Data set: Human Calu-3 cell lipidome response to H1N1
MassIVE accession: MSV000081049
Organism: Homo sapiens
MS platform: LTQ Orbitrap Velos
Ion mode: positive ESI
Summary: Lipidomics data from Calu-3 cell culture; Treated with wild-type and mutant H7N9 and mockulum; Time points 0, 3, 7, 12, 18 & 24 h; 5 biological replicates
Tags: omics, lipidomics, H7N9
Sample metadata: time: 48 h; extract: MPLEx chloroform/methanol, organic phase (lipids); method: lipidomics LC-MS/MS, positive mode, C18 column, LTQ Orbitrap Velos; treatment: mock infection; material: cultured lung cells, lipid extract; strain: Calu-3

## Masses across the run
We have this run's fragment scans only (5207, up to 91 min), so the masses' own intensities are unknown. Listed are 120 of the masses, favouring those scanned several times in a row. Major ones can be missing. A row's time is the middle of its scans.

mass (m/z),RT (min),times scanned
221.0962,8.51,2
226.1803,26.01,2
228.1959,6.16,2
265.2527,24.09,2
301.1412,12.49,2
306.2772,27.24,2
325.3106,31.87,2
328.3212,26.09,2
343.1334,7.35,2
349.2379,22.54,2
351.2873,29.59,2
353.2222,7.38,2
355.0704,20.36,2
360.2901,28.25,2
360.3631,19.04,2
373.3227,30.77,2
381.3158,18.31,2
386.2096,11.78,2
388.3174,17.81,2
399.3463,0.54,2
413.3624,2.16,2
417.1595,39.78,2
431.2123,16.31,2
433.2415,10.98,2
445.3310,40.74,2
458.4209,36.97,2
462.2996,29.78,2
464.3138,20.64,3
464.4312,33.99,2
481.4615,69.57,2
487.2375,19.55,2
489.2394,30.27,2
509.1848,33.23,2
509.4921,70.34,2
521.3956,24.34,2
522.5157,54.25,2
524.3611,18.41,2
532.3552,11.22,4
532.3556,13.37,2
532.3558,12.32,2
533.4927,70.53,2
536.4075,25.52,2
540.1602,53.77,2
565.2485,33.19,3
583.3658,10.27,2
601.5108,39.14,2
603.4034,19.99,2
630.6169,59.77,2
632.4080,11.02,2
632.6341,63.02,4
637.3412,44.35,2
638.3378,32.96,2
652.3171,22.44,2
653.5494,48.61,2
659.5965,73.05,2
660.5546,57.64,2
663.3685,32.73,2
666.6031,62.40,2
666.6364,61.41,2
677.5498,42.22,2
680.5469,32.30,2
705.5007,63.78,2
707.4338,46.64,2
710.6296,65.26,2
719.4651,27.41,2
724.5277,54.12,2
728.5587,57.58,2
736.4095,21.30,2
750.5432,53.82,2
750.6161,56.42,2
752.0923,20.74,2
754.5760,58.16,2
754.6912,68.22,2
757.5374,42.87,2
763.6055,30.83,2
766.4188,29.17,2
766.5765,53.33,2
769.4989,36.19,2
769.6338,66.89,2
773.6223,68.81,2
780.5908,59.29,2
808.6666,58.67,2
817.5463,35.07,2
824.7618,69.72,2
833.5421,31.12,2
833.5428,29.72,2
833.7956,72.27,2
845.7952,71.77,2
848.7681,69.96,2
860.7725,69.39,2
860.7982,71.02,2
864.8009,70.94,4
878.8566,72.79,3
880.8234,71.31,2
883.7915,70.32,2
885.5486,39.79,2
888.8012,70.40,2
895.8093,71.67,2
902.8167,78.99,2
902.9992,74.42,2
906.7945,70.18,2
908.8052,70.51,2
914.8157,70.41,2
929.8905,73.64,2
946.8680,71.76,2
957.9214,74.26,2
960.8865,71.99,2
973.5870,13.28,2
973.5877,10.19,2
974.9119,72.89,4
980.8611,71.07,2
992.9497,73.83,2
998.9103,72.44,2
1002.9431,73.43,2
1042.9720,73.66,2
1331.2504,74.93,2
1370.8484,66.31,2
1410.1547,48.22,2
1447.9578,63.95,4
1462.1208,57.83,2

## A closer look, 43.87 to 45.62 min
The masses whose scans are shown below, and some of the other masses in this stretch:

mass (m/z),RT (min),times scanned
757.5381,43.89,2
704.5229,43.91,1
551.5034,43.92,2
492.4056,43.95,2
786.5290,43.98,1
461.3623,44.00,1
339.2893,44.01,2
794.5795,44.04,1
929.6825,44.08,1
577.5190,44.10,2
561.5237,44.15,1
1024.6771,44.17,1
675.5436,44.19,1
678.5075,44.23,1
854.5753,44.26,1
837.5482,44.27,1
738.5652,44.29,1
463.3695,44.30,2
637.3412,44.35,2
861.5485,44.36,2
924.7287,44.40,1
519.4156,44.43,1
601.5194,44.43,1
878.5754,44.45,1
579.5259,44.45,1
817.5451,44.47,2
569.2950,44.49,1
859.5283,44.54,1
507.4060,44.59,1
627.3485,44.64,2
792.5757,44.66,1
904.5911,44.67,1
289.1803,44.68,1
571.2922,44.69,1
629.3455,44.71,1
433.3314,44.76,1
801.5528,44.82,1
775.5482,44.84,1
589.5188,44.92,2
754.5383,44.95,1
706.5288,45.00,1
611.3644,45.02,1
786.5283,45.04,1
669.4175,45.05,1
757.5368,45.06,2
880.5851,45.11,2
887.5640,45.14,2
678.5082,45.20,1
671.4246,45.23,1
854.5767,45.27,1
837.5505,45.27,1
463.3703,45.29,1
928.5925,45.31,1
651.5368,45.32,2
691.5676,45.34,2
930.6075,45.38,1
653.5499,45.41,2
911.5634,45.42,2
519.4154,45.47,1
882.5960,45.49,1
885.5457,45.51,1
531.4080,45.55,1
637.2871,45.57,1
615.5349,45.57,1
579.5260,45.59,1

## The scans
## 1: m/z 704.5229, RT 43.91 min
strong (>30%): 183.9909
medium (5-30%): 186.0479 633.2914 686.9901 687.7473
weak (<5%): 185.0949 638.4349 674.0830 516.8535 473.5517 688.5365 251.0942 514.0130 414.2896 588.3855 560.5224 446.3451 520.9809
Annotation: Best ion formula, uncertain: C38H75NO8P+. A better scan would help confirm this.

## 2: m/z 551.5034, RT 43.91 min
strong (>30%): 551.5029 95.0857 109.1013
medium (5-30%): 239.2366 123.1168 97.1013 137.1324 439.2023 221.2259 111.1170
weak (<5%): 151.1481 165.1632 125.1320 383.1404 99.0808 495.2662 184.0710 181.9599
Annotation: Ion formula C35H67O4+; adduct and structure open. (p = 1.00). Class: Glycerolipids.
Annotated peaks: m/z 95.0857 C7H11+ | m/z 97.1013 C7H13+ | m/z 109.1013 C8H13+ | m/z 111.1170 C8H15+ | m/z 123.1168 C9H15+ | m/z 125.1320 C9H17+ | m/z 137.1324 C10H17+ | m/z 151.1481 C11H19+ | m/z 165.1632 C12H21+ | m/z 221.2259 C16H29+ | m/z 239.2366 C16H31O+ | m/z 551.5029 C35H67O4+ (precursor)

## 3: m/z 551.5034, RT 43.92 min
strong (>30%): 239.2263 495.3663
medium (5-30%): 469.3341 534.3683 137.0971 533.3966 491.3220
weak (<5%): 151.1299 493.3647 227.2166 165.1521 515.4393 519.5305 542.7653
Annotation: Ion formula C35H67O4+; adduct and structure open. A better scan would help confirm this.

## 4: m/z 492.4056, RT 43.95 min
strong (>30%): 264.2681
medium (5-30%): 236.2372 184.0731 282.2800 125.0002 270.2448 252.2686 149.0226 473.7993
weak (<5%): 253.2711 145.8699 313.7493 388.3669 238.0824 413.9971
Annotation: Best ion formula, uncertain: C30H54NO4+. The call may need more than this one scan. (p = 0.61).
Annotated peaks: m/z 149.0226 C8H5O3+ | m/z 236.2372 C16H30N+ | m/z 252.2686 C17H34N+ | m/z 264.2681 C18H34N+ | m/z 282.2800 C18H36NO+

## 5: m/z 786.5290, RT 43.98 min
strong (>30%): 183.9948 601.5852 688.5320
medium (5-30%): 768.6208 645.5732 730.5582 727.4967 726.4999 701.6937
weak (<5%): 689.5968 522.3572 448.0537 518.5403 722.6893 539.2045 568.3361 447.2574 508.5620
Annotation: Best ion formula, uncertain: C42H77NO10P+.

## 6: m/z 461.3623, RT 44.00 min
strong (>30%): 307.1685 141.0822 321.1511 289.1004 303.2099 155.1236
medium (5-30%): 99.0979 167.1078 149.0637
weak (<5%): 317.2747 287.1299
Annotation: Best ion formula, uncertain: C29H49O4+. This ion alone may not settle the call. Much of the strong signal is not assigned to this ion.

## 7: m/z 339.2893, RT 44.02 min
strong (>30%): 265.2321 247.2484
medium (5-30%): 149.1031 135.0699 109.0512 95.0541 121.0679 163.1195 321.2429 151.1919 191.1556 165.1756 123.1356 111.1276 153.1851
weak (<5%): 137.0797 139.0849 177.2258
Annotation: Ion formula C21H39O3+; adduct and structure open. A better scan would help confirm this. Much of the strong signal is not assigned to this ion.

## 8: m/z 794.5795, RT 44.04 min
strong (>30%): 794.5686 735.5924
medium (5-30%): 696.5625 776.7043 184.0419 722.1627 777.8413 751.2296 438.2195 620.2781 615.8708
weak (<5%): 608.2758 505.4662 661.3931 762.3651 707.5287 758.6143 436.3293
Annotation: Best ion formula, uncertain: C42H83NO10P+. The selected precursor is its M+2 isotope peak.

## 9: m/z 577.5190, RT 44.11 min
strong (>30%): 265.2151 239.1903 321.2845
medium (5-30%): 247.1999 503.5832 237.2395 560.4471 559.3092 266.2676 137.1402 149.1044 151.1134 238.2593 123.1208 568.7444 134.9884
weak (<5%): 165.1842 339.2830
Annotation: Best ion formula, uncertain: C37H69O4+.

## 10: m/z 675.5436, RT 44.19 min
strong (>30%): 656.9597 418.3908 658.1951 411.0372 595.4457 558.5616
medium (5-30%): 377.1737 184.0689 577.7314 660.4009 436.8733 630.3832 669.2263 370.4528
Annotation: Best ion formula, uncertain: C37H76N2O6P+.

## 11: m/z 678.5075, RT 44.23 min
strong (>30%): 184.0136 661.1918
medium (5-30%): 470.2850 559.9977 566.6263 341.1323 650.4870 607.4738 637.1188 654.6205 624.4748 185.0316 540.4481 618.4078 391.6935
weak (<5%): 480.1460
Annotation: Best ion formula, uncertain: C36H73NO8P+.

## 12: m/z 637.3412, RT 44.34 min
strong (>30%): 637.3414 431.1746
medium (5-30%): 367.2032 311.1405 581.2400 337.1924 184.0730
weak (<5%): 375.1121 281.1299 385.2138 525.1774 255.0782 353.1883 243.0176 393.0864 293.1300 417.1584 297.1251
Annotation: Tentative formulas, best first: C34H55O7P2+, score 0.29. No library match.

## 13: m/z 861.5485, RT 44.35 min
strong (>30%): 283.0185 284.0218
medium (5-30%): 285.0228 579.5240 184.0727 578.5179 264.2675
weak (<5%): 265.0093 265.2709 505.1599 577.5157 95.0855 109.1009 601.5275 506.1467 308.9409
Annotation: Best ion formula, uncertain: C43H83NaO13P+. (p = 0.66). Class: Glycerophospholipids.
Annotated peaks: m/z 265.0093 C6H11NaO8P+ | m/z 283.0185 C6H13NaO9P+

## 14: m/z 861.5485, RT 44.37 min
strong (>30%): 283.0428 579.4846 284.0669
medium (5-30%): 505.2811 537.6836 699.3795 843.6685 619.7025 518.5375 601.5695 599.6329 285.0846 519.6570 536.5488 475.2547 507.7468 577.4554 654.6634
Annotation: Best ion formula, uncertain: C45H82O13P+. This ion alone may not settle the call. (p = 0.62).
Annotated peaks: m/z 283.0428 C5H16O11P+ | m/z 475.2547 C23H39O10+ | m/z 579.4846 C32H67O8+

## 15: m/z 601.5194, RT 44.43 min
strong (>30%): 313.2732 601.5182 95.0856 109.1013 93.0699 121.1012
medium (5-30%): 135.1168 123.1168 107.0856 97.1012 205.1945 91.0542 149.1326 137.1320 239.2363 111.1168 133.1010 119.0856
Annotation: Best ion formula, uncertain: C39H69O4+.
Annotated peaks: m/z 91.0542 C7H7+ | m/z 93.0699 C7H9+ | m/z 95.0856 C7H11+ | m/z 97.1012 C7H13+ | m/z 107.0856 C8H11+ | m/z 109.1013 C8H13+ | m/z 111.1168 C8H15+ | m/z 119.0856 C9H11+ | m/z 121.1012 C9H13+ | m/z 123.1168 C9H15+ | m/z 133.1010 C10H13+ | m/z 135.1168 C10H15+ | m/z 137.1320 C10H17+ | m/z 149.1326 C11H17+ | m/z 205.1945 C15H25+ | m/z 239.2363 C16H31O+ | m/z 313.2732 C19H37O3+ | m/z 601.5182 C39H69O4+ (precursor)

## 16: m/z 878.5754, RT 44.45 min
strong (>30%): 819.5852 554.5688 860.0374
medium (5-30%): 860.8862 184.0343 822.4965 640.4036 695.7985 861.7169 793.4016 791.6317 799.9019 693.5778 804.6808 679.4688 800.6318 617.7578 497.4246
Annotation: Best ion formula, uncertain: C45H85NO13P+. A better scan would help confirm this.

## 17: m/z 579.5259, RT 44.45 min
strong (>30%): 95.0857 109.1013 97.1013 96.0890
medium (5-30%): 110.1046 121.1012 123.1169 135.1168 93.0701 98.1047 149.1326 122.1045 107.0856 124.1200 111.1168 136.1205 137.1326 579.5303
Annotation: By mass alone: 149.1326 C11H17+, 137.1326 C10H17+, 135.1168 C10H15+, 123.1169 C9H15+, 121.1012 C9H13+, 111.1168 C8H15+, 109.1013 C8H13+, 107.0856 C8H11+, 97.1013 C7H13+, 95.0857 C7H11+, 93.0701 C7H9+. Tentative formulas, best first: C39H67N2O+, score 0.10. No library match.

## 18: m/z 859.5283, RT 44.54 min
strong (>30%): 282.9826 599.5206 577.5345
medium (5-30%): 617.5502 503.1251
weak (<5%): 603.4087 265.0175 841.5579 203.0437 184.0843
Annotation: Best ion formula, uncertain: C43H81NaO13P+. A better scan would help confirm this. (p = 0.70).
Annotated peaks: m/z 282.9826 C5H9NaO10P+

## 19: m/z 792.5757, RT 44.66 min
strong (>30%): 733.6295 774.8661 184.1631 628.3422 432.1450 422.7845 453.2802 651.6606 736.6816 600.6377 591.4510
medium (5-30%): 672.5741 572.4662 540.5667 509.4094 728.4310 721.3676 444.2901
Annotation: Best ion formula, uncertain: C42H83NO10P+. A better scan would help confirm this.

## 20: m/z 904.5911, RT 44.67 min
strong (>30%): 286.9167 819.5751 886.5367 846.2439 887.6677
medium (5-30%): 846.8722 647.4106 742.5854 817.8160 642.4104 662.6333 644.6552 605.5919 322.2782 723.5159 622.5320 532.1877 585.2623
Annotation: Best ion formula, uncertain: C47H87NO13P+.

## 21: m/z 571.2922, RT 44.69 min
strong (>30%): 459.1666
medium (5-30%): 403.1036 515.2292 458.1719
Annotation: [M+Na]+ of C27H50O7P2; best candidate, uncertain: Belfosdil, CCCCOP(=O)(CC(CCOc1ccccc1)CP(=O)(OCCCC)OCCCC)OCCCC. (p = 0.57). Class: Organic phosphonic acids and derivatives.
Structure candidates for C27H50O7P2 [M+Na]+, most likely first: Belfosdil, CCCCOP(=O)(CC(CCOc1ccccc1)CP(=O)(OCCCC)OCCCC)OCCCC (0.57) | something else (0.43)
Annotated peaks: m/z 403.1036 C15H26NaO7P2+ | m/z 459.1666 C19H34NaO7P2+ | m/z 515.2292 C23H42NaO7P2+ (loss of C4H8)

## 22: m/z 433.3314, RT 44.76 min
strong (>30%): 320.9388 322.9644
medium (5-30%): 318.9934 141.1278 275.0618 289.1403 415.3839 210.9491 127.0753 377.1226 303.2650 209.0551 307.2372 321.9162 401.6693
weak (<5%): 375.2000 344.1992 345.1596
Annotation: Best ion formula, uncertain: C27H45O4+. Much of the strong signal is not assigned to this ion.

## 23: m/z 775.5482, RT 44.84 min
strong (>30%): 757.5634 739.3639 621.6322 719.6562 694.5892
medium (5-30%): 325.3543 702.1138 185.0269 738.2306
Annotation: Best ion formula, uncertain: C42H80O10P+. This ion alone may not settle the call. Much of the strong signal is not assigned to this ion.

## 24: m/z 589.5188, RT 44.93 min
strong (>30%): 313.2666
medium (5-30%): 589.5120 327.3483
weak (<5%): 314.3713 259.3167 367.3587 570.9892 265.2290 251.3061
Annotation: Best ion formula, uncertain: C38H69O4+. A better scan would help confirm this. Much of the strong signal is not assigned to this ion.

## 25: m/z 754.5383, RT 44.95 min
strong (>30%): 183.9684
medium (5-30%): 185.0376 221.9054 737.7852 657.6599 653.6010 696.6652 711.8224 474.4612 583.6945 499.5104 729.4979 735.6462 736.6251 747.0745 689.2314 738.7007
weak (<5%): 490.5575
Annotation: Best ion formula, uncertain: C42H77NO8P+. A better scan would help confirm this. Much of the strong signal is not assigned to this ion.

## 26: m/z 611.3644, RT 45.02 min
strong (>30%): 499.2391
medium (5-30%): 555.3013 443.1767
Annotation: Best ion formula, uncertain: C40H52O3P+. (p = 0.66). Class: Benzene and substituted derivatives.
Structure candidates for C40H51O3P [M+H]+, most likely first: CC(C)(C)c1ccc(OP(Oc2ccc(-c3ccccc3)cc2)Oc2ccc(C(C)(C)C)cc2C(C)(C)C)c(C(C)(C)C)c1 (in silico) (0.10) | something else (0.90)
Annotated peaks: m/z 443.1767 C28H28O3P+ | m/z 499.2391 C32H36O3P+ | m/z 555.3013 C36H44O3P+ (loss of C4H8)

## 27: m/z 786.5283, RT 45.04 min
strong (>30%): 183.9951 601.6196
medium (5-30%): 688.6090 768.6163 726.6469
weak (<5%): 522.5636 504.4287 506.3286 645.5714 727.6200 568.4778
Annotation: Best ion formula, uncertain: C42H77NO10P+. Much of the strong signal is not assigned to this ion.

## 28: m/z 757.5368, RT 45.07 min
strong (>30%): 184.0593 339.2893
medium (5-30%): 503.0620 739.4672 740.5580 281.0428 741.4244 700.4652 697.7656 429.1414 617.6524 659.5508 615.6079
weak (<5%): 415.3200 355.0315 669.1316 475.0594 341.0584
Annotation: Best ion formula, uncertain: C42H78O9P+.

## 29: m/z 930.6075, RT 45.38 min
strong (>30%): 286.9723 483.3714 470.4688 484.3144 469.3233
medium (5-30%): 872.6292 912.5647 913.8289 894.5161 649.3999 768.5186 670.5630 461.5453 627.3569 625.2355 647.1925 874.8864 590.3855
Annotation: Best ion formula, uncertain: C49H89NO13P+. A better scan would help confirm this. (p = 0.72).
Annotated peaks: m/z 483.3714 C31H49NO3+• | m/z 670.5630 C39H76NO7+ | m/z 768.5186 C42H75NO9P+

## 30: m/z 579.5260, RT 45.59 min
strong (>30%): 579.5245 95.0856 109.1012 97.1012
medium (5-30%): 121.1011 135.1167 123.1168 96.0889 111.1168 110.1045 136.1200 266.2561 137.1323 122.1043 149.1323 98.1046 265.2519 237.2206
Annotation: By mass alone: 149.1323 C11H17+, 137.1323 C10H17+, 135.1167 C10H15+, 123.1168 C9H15+, 121.1011 C9H13+, 111.1168 C8H15+, 109.1012 C8H13+, 97.1012 C7H13+, 95.0856 C7H11+. Formula: undetermined. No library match.

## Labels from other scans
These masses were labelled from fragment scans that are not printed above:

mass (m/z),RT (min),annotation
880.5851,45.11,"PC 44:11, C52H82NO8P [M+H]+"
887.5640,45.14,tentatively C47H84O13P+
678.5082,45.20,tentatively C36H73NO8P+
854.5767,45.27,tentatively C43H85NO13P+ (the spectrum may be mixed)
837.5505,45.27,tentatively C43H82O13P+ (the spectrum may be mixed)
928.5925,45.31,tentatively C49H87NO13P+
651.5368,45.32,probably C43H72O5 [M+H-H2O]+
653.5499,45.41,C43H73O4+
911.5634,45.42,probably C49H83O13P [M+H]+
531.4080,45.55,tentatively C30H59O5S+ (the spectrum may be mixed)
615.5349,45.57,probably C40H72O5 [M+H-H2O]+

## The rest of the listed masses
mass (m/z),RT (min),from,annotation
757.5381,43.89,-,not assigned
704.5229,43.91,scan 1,tentatively C38H75NO8P+
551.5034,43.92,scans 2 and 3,C35H67O4+
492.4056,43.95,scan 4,tentatively C30H54NO4+
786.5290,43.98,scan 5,tentatively C42H77NO10P+
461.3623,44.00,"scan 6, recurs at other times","tentatively C29H49O4+ (the spectrum may be mixed) (perhaps background, or a peak's tail)"
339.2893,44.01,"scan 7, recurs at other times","probably C21H39O3+ (the spectrum may be mixed) (perhaps background, or a peak's tail)"
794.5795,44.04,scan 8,perhaps an isotope peak of C42H83NO10P+
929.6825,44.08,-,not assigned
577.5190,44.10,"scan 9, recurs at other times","tentatively C37H69O4+ (perhaps background, or a peak's tail)"
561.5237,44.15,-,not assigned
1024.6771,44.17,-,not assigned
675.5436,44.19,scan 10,tentatively C37H76N2O6P+
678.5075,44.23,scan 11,tentatively C36H73NO8P+
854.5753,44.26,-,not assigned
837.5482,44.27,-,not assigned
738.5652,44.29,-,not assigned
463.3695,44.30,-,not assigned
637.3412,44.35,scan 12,not assigned
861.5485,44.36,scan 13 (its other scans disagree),tentatively C43H83NaO13P+
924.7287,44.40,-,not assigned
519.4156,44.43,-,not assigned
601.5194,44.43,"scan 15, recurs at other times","tentatively C39H69O4+ (perhaps background, or a peak's tail)"
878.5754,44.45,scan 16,tentatively C45H85NO13P+
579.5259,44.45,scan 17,not assigned
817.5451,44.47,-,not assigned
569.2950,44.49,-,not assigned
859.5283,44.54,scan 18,tentatively C43H81NaO13P+
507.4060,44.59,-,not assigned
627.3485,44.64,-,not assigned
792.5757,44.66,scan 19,tentatively C42H83NO10P+
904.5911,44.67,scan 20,tentatively C47H87NO13P+
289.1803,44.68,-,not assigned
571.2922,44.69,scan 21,"tentatively Belfosdil, C27H50O7P2 [M+Na]+"
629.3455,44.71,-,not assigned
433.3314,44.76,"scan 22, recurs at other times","tentatively C27H45O4+ (the spectrum may be mixed) (perhaps background, or a peak's tail)"
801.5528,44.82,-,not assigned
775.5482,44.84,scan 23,tentatively C42H80O10P+ (the spectrum may be mixed)
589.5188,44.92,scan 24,tentatively C38H69O4+ (the spectrum may be mixed)
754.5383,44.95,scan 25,tentatively C42H77NO8P+ (the spectrum may be mixed)
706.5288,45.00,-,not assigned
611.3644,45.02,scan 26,tentatively C40H52O3P+
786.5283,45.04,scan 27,tentatively C42H77NO10P+ (the spectrum may be mixed)
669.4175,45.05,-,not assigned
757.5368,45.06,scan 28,tentatively C42H78O9P+
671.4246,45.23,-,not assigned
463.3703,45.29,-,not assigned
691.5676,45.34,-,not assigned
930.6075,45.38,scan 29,tentatively C49H89NO13P+
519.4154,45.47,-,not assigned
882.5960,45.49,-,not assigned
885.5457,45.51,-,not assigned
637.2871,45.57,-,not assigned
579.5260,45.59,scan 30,not assigned